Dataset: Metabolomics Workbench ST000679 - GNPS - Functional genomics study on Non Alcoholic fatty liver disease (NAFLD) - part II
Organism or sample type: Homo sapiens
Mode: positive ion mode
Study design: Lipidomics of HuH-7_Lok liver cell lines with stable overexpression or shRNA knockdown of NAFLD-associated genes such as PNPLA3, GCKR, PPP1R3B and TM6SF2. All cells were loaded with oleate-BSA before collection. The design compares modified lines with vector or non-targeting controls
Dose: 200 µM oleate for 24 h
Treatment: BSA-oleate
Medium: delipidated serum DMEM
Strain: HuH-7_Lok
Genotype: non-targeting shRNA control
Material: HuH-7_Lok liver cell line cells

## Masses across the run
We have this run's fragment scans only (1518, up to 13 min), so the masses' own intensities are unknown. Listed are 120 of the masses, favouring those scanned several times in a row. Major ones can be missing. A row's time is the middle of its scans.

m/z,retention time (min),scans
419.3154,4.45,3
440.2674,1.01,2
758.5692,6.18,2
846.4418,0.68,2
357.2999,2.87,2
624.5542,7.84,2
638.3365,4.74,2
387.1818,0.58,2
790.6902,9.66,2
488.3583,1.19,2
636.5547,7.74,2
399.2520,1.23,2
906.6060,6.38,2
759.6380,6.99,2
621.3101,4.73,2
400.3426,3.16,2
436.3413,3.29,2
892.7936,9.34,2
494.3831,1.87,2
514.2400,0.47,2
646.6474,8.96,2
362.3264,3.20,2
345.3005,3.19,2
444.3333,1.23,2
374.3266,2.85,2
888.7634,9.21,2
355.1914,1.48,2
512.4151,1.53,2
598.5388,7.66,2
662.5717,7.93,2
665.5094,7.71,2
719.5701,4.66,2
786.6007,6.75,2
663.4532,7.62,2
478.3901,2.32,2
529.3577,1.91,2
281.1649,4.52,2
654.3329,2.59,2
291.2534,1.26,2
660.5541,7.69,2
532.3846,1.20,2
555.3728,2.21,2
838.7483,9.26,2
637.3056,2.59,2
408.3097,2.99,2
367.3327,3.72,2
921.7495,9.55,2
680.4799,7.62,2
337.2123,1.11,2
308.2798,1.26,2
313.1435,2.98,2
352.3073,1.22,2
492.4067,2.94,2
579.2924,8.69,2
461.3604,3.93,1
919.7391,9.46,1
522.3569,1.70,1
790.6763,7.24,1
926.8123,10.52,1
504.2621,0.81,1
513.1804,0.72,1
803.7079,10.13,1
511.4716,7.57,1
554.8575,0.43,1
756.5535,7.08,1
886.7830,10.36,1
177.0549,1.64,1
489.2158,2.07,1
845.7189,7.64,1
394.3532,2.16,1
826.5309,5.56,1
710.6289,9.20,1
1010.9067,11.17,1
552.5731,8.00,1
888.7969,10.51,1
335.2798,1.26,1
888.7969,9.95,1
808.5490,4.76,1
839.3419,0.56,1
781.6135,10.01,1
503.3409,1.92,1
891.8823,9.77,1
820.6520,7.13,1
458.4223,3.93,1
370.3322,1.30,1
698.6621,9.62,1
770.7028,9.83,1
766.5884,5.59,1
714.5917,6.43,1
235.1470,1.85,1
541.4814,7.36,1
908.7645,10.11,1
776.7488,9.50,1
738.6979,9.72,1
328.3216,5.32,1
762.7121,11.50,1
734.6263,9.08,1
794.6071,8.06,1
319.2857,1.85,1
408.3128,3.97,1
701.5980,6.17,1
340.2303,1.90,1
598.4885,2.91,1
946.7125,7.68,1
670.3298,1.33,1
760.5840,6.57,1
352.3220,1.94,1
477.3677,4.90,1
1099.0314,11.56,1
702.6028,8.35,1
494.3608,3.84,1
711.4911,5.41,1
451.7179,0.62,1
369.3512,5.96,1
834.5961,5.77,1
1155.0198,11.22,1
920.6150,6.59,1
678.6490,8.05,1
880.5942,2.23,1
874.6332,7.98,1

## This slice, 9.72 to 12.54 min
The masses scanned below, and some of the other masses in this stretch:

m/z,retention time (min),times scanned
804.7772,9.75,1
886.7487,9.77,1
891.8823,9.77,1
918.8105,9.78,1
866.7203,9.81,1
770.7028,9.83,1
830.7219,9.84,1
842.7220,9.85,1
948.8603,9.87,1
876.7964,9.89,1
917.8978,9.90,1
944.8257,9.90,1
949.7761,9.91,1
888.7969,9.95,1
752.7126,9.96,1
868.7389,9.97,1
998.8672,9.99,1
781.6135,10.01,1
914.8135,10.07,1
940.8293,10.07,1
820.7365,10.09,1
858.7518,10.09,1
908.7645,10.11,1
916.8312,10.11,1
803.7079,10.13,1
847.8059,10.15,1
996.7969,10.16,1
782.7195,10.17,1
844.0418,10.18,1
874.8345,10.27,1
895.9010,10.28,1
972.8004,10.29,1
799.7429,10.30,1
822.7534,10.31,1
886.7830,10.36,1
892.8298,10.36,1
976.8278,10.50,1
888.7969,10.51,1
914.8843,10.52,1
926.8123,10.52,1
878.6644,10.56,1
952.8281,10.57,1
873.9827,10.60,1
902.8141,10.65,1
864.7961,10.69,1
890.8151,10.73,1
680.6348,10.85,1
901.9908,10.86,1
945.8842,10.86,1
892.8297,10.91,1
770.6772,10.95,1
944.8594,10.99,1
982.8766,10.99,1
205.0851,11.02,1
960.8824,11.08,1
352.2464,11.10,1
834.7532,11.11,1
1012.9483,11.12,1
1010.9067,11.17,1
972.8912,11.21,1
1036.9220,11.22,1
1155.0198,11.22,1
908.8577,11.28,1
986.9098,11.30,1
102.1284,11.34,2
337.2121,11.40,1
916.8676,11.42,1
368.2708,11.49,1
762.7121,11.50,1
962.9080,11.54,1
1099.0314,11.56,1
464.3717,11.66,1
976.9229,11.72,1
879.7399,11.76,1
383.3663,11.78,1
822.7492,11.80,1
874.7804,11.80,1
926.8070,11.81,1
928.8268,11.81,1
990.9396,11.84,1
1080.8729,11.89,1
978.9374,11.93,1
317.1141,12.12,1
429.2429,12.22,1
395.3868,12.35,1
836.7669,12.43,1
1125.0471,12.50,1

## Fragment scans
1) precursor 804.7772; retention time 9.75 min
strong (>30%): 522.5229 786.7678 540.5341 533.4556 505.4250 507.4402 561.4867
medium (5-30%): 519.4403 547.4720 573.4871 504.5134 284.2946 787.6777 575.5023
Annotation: Ion formula probably C52H102NO4+. Estimated probability 0.53.
Structure candidates for C52H101NO4 [M+H]+, most likely first:
14% CCCCCCCCC=CCCCCCCCC(=O)OCC(NC(=O)CCCCCCCCCCCCCCC)C(O)CCCCCCCCCCCCCCC (in silico)
86% not listed
Assigned peaks:
786.7678 C52H100NO3+
540.5341 C34H70NO3+
522.5229 C34H68NO2+
507.4402 C32H59O4+
504.5134 C34H66NO+
284.2946 C18H38NO+

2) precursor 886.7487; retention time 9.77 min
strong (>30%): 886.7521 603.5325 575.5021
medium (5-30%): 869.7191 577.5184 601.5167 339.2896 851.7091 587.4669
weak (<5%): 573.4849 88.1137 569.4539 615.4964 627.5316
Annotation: Losses from the precursor: NH3 to 869.7191, H2O + NH3 to 851.7091.

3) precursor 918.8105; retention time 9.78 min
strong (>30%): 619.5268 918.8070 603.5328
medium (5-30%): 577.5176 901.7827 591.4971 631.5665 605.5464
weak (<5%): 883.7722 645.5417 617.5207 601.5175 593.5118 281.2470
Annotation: Ion formula probably C57H108NO7+.
Assigned peaks:
918.8070 C57H108NO7+ precursor
901.7827 C57H105O7+
883.7722 C57H103O6+
645.5417 C41H73O5+
631.5665 C41H75O4+
619.5268 C39H71O5+
605.5464 C39H73O4+
603.5328 C39H71O4+
591.4971 C37H67O5+
577.5176 C37H69O4+

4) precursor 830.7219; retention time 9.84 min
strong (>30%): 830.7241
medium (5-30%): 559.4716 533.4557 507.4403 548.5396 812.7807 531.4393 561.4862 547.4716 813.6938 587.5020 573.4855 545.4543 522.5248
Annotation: The ion is C52H96NO6+. Estimated probability 0.97. Class: Glycerolipids.
Assigned peaks:
830.7241 C52H96NO6+ precursor
813.6938 C52H93O6+
587.5020 C38H67O4+
573.4855 C37H65O4+
561.4862 C36H65O4+
559.4716 C36H63O4+
548.5396 C36H70NO2+
547.4716 C35H63O4+
545.4543 C35H61O4+
533.4557 C34H61O4+
531.4393 C34H59O4+
522.5248 C34H68NO2+
507.4403 C32H59O4+

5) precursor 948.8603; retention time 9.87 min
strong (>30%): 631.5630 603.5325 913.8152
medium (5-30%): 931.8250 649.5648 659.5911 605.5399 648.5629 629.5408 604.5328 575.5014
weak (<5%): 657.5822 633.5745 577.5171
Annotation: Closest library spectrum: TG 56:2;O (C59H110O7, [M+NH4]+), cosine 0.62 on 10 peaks; too weak to name it.

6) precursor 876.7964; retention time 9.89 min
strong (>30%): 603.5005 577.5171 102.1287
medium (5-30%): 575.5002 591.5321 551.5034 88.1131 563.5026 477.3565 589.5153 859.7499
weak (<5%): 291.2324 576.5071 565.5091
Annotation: Ion formula probably C55H106NO6+. Estimated probability 0.82. Class: Glycerolipids.
Assigned peaks:
591.5321 C38H71O4+
589.5153 C38H69O4+
577.5171 C37H69O4+
575.5002 C37H67O4+
563.5026 C36H67O4+
551.5034 C35H67O4+
477.3565 C29H49O5+
291.2324 C19H31O2+

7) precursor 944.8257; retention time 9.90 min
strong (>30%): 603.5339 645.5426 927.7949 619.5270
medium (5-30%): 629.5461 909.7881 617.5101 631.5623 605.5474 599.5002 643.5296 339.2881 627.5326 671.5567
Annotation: Ion C59H110NO7+, likely [M+NH4]+ of C59H106O7; structure open. Estimated probability 0.96. Class: Glycerolipids.
Assigned peaks:
927.7949 C59H107O7+
909.7881 C59H105O6+
671.5567 C43H75O5+
645.5426 C41H73O5+
643.5296 C41H71O5+
631.5623 C41H75O4+
629.5461 C41H73O4+
627.5326 C41H71O4+
619.5270 C39H71O5+
617.5101 C39H69O5+
605.5474 C39H73O4+
603.5339 C39H71O4+
599.5002 C39H67O4+
339.2881 C21H39O3+

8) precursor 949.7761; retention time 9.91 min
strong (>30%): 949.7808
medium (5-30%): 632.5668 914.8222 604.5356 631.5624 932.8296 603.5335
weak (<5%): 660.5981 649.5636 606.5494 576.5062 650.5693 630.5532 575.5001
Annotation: Appears at about the same time as scan 7, and together they fit one molecule, C59H106O7, as [M+NH4]+ there and [M+Na]+ here. The ion is then C59H106NaO7+.

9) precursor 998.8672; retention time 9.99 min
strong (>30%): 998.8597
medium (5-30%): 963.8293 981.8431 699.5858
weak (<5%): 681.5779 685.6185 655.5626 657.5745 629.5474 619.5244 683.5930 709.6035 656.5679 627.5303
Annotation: Losses from the precursor: NH3 to 981.8431, H2O + NH3 to 963.8293.

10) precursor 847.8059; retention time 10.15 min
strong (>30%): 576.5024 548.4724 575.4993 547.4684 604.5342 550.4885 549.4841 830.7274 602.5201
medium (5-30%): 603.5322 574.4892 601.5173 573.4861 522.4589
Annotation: Ion formula probably C55H107O5+. This scan alone may not settle the call. Much of the strong signal is not assigned to this ion.

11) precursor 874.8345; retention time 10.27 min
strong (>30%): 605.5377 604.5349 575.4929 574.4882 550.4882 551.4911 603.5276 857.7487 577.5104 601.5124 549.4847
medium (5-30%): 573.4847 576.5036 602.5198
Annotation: Ion formula probably C57H109O5+. The selected precursor is its M+1 isotope peak.

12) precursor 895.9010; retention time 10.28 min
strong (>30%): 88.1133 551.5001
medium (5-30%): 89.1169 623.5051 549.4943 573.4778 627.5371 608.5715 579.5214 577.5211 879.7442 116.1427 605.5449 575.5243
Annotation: Small ions: 116.1427 C7H18N+, 88.1133 C5H14N+.

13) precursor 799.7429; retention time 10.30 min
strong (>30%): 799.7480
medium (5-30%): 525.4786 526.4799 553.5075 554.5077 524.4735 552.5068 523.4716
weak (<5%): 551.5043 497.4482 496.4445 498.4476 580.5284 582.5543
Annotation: Ion formula probably C48H99N2O6+. Another ion of the same compound would help confirm this. Estimated probability 0.55.
Assigned peaks:
799.7480 C48H99N2O6+ precursor
526.4799 C32H64NO4+
498.4476 C30H60NO4+

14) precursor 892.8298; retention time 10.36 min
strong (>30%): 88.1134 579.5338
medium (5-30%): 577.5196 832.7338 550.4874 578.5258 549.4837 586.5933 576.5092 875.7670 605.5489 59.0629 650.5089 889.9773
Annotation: The ion is C56H110NO6+.

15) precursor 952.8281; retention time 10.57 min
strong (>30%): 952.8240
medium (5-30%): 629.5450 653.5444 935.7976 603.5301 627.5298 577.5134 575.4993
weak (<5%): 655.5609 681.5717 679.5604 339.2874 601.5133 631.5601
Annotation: The ion is C61H110NO6+.

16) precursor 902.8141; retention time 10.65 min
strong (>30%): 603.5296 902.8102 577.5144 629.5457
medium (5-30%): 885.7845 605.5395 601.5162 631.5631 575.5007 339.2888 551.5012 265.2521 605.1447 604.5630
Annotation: The ion is C57H108NO6+. Estimated probability 1.00. Class: Glycerolipids.
Assigned peaks:
902.8102 C57H108NO6+ precursor
885.7845 C57H105O6+
631.5631 C41H75O4+
629.5457 C41H73O4+
604.5630 C39H74NO3+
601.5162 C39H69O4+
577.5144 C37H69O4+
575.5007 C37H67O4+
551.5012 C35H67O4+
339.2888 C21H39O3+
265.2521 C18H33O+

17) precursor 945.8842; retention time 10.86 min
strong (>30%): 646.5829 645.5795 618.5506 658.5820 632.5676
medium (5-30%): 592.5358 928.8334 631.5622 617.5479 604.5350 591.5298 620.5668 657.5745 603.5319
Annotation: Ion formula probably C61H117O6+.

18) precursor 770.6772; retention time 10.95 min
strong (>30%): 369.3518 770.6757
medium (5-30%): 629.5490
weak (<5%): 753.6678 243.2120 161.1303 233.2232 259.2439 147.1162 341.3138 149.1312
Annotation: A weak lead: CE 26:6, C53H84O2, [M+NH4]+. Estimated probability 0.63.
Assigned peaks:
770.6757 C53H88NO2+ precursor
369.3518 C27H45+

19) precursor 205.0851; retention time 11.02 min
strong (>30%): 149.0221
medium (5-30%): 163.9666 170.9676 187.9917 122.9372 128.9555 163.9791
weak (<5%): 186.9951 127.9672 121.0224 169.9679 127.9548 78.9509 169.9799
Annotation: Likely Monobutyl phthalate, CCCCOC(=O)c1ccccc1C(=O)O or a close isomer (C12H14O4, [M+H-H2O]+). Estimated probability 0.81. Class: Benzene and substituted derivatives.
Structure candidates for C12H14O4 [M+H-H2O]+, most likely first:
39% Monobutyl phthalate, CCCCOC(=O)c1ccccc1C(=O)O
61% not listed
Assigned peaks:
149.0221 C8H5O3+

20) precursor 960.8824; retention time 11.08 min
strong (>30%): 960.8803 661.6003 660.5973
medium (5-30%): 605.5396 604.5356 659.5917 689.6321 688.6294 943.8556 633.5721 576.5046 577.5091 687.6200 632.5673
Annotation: Ion formula probably C61H116NO6+. The selected precursor is its M+2 isotope peak. Estimated probability 0.79.

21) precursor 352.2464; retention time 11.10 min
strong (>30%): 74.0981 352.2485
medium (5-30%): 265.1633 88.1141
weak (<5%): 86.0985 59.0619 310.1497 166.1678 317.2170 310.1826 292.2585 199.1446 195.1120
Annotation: Ion formula probably C20H34NO4+. This scan alone may not settle the call.

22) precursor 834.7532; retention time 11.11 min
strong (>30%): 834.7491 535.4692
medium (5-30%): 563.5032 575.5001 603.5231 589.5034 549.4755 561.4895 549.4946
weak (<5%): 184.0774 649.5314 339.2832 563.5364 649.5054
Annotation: The ion is C52H100NO6+. Estimated probability 0.98. Class: Glycerolipids.
Assigned peaks:
834.7491 C52H100NO6+ precursor
575.5001 C37H67O4+
563.5364 C37H71O3+
563.5032 C36H67O4+
561.4895 C36H65O4+
535.4692 C34H63O4+

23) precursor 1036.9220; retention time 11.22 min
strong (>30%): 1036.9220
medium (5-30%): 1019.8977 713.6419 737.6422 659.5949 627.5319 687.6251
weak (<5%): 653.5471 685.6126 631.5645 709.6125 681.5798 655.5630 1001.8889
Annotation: Ion formula probably C67H122NO6+.
Assigned peaks:
1036.9220 C67H122NO6+ precursor
1019.8977 C67H119O6+
1001.8889 C67H117O5+
737.6422 C49H85O4+
713.6419 C47H85O4+
709.6125 C47H81O4+
687.6251 C45H83O4+
685.6126 C45H81O4+
681.5798 C45H77O4+
659.5949 C43H79O4+
655.5630 C43H75O4+
653.5471 C43H73O4+
631.5645 C41H75O4+
627.5319 C41H71O4+

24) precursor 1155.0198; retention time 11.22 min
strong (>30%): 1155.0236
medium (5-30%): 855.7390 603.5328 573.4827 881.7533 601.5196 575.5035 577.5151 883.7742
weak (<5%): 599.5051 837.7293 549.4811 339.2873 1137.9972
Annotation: Tentatively CCCCCC=CCC=CCCCCCCCC(=O)OCC(COC(=O)CCCCCCCC=CCC=CCCCCC)OC(=O)CCCC(CCCCCCCCCCCCC)OC(=O)CCCCCCCCCCCCCCC or a related isomer (C73H132O8, [M+NH4]+).

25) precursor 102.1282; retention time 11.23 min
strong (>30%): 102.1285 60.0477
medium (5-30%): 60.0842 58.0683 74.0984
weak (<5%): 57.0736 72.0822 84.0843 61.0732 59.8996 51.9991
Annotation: Ion formula probably C6H16N+. Possibly formed in the source.

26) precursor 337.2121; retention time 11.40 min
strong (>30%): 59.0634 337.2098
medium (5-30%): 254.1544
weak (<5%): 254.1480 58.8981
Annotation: Ion formula probably C18H29N2O4+. Much of the strong signal is not assigned to this ion.

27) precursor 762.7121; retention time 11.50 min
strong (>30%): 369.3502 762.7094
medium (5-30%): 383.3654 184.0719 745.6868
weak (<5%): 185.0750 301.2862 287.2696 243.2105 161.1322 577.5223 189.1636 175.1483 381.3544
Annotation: A weak lead: CE 25:3, C52H88O2, [M+NH4]+. Estimated probability 0.92.
Assigned peaks:
762.7094 C52H92NO2+ precursor
745.6868 C52H89O2+
383.3654 C28H47+
369.3502 C27H45+

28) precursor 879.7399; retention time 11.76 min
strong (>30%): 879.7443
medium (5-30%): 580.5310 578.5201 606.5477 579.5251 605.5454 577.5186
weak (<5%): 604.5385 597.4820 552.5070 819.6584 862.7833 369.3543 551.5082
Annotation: The ion is C55H100NaO6+. Another ion of the same compound would help confirm this.

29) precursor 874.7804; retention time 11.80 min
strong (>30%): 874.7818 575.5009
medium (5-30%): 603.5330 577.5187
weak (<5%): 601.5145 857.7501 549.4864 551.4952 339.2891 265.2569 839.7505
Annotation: Level 3: TG 52:3 | C55H100O6 | [M+NH4]+.
Assigned peaks:
874.7818 C55H104NO6+ precursor
603.5330 C39H71O4+
601.5145 C39H69O4+
577.5187 C37H69O4+
575.5009 C37H67O4+

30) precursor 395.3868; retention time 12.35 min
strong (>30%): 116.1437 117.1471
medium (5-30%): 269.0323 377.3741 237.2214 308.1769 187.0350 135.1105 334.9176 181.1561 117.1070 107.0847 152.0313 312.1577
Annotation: Small ions: 116.1437 C7H18N+.

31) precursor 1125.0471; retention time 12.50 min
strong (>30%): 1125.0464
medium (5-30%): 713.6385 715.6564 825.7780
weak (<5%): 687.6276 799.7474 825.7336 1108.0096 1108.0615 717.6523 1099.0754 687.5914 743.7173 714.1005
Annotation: Ion formula probably C73H138NO6+. Estimated probability 0.74.
Assigned peaks:
1125.0464 C73H138NO6+ precursor
825.7336 C54H97O5+
799.7474 C53H99O4+
743.7173 C46H95O6+
715.6564 C47H87O4+
713.6385 C47H85O4+
687.6276 C45H83O4+
687.5914 C44H79O5+

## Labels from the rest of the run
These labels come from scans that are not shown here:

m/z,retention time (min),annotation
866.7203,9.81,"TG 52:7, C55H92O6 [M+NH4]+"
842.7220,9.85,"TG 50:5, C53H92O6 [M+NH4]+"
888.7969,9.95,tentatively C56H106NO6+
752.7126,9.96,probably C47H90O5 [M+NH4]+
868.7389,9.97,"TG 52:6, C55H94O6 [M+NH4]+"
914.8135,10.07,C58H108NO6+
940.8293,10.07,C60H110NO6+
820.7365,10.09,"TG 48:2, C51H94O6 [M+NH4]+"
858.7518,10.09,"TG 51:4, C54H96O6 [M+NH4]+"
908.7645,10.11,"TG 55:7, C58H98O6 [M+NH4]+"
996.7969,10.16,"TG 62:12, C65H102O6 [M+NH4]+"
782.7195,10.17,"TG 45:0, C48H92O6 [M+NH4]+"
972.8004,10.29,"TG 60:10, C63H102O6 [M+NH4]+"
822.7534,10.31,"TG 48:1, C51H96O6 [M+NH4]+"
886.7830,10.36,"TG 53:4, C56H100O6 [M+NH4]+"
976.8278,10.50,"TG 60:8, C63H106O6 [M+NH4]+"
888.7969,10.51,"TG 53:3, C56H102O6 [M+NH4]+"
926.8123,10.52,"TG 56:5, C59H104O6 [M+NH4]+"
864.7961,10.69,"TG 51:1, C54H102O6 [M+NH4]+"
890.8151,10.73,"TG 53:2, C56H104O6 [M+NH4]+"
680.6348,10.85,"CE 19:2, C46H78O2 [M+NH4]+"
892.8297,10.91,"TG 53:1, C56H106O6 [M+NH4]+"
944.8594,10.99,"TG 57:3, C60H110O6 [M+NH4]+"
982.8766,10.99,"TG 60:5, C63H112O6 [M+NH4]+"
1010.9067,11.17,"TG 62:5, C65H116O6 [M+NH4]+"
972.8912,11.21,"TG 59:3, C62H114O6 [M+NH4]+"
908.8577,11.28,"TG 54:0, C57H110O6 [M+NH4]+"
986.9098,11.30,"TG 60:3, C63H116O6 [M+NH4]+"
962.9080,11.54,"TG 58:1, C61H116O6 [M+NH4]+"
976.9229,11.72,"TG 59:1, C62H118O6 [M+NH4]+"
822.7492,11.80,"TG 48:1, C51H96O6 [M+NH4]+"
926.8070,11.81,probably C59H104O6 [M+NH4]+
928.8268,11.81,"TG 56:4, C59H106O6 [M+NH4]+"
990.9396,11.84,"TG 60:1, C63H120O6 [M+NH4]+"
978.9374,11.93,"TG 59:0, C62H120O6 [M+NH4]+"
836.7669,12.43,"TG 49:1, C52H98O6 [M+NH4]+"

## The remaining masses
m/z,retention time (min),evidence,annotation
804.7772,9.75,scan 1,tentatively C52H102NO4+
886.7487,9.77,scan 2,unknown
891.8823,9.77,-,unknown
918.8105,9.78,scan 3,tentatively C57H108NO7+
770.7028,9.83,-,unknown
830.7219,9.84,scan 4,C52H96NO6+
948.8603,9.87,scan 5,unknown
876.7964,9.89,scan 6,tentatively C55H106NO6+
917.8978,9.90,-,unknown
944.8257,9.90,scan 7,probably C59H106O7 [M+NH4]+
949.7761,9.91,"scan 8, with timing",probably [M+Na]+ of the molecule that gives 944.8257 (C59H106O7)
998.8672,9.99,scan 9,unknown
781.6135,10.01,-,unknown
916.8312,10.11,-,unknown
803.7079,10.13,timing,probably [M+H]+ of the molecule that gives 820.7365 (TG 48:2)
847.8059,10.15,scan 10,tentatively C55H107O5+ (the spectrum may be mixed)
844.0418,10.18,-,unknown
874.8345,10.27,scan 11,perhaps an isotope peak of C57H109O5+
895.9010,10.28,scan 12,unknown
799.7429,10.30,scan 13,tentatively C48H99N2O6+
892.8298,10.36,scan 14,probably C56H110NO6+
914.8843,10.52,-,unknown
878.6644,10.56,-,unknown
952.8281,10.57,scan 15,probably C61H110NO6+
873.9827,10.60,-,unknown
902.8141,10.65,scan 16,C57H108NO6+
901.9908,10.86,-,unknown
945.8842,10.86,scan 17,tentatively C61H117O6+
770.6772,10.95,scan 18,"tentatively CE 26:6, C53H84O2 [M+NH4]+"
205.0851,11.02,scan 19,"likely Monobutyl phthalate or an isomer, C12H14O4 [M+H-H2O]+, usually a lab contaminant"
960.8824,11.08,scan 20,perhaps an isotope peak of C61H116NO6+
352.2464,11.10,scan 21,tentatively C20H34NO4+
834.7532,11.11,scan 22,C52H100NO6+
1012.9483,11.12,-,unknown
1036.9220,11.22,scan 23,tentatively C67H122NO6+
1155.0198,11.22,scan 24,"tentatively CCCCCC=CCC=CCCCCCCCC(=O)OCC(COC(=O)CCCCCCCC=CCC=CCCCCC)OC(=O)CCCC(CCCCCCCCCCCCC)OC(=O)CCCCCCCCCCCCCCC or an isomer, C73H132O8 [M+NH4]+"
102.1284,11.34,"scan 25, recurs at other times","tentatively C6H16N+ (perhaps background, or a peak's tail)"
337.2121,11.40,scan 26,tentatively C18H29N2O4+ (the spectrum may be mixed)
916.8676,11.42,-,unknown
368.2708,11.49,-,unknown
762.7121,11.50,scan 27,"tentatively CE 25:3, C52H88O2 [M+NH4]+"
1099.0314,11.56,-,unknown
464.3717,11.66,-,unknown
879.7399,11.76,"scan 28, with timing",probably [M+Na]+ of the molecule that gives 874.7804 (TG 52:3)
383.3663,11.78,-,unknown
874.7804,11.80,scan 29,"TG 52:3, C55H100O6 [M+NH4]+"
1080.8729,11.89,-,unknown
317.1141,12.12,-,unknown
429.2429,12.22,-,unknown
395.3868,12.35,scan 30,unknown
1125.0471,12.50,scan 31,tentatively C73H138NO6+

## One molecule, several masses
- At 9.90 min, 2 masses probably come from one molecule, C59H106O7: 944.8257 [M+NH4]+ and 949.7761 [M+Na]+.
- At 10.09 min, 2 masses probably come from one molecule, TG 48:2 (C51H94O6): 820.7365 [M+NH4]+ and 803.7079 [M+H]+.
- At 11.80 min, 2 masses probably come from one molecule, TG 52:3 (C55H100O6): 874.7804 [M+NH4]+ and 879.7399 [M+Na]+.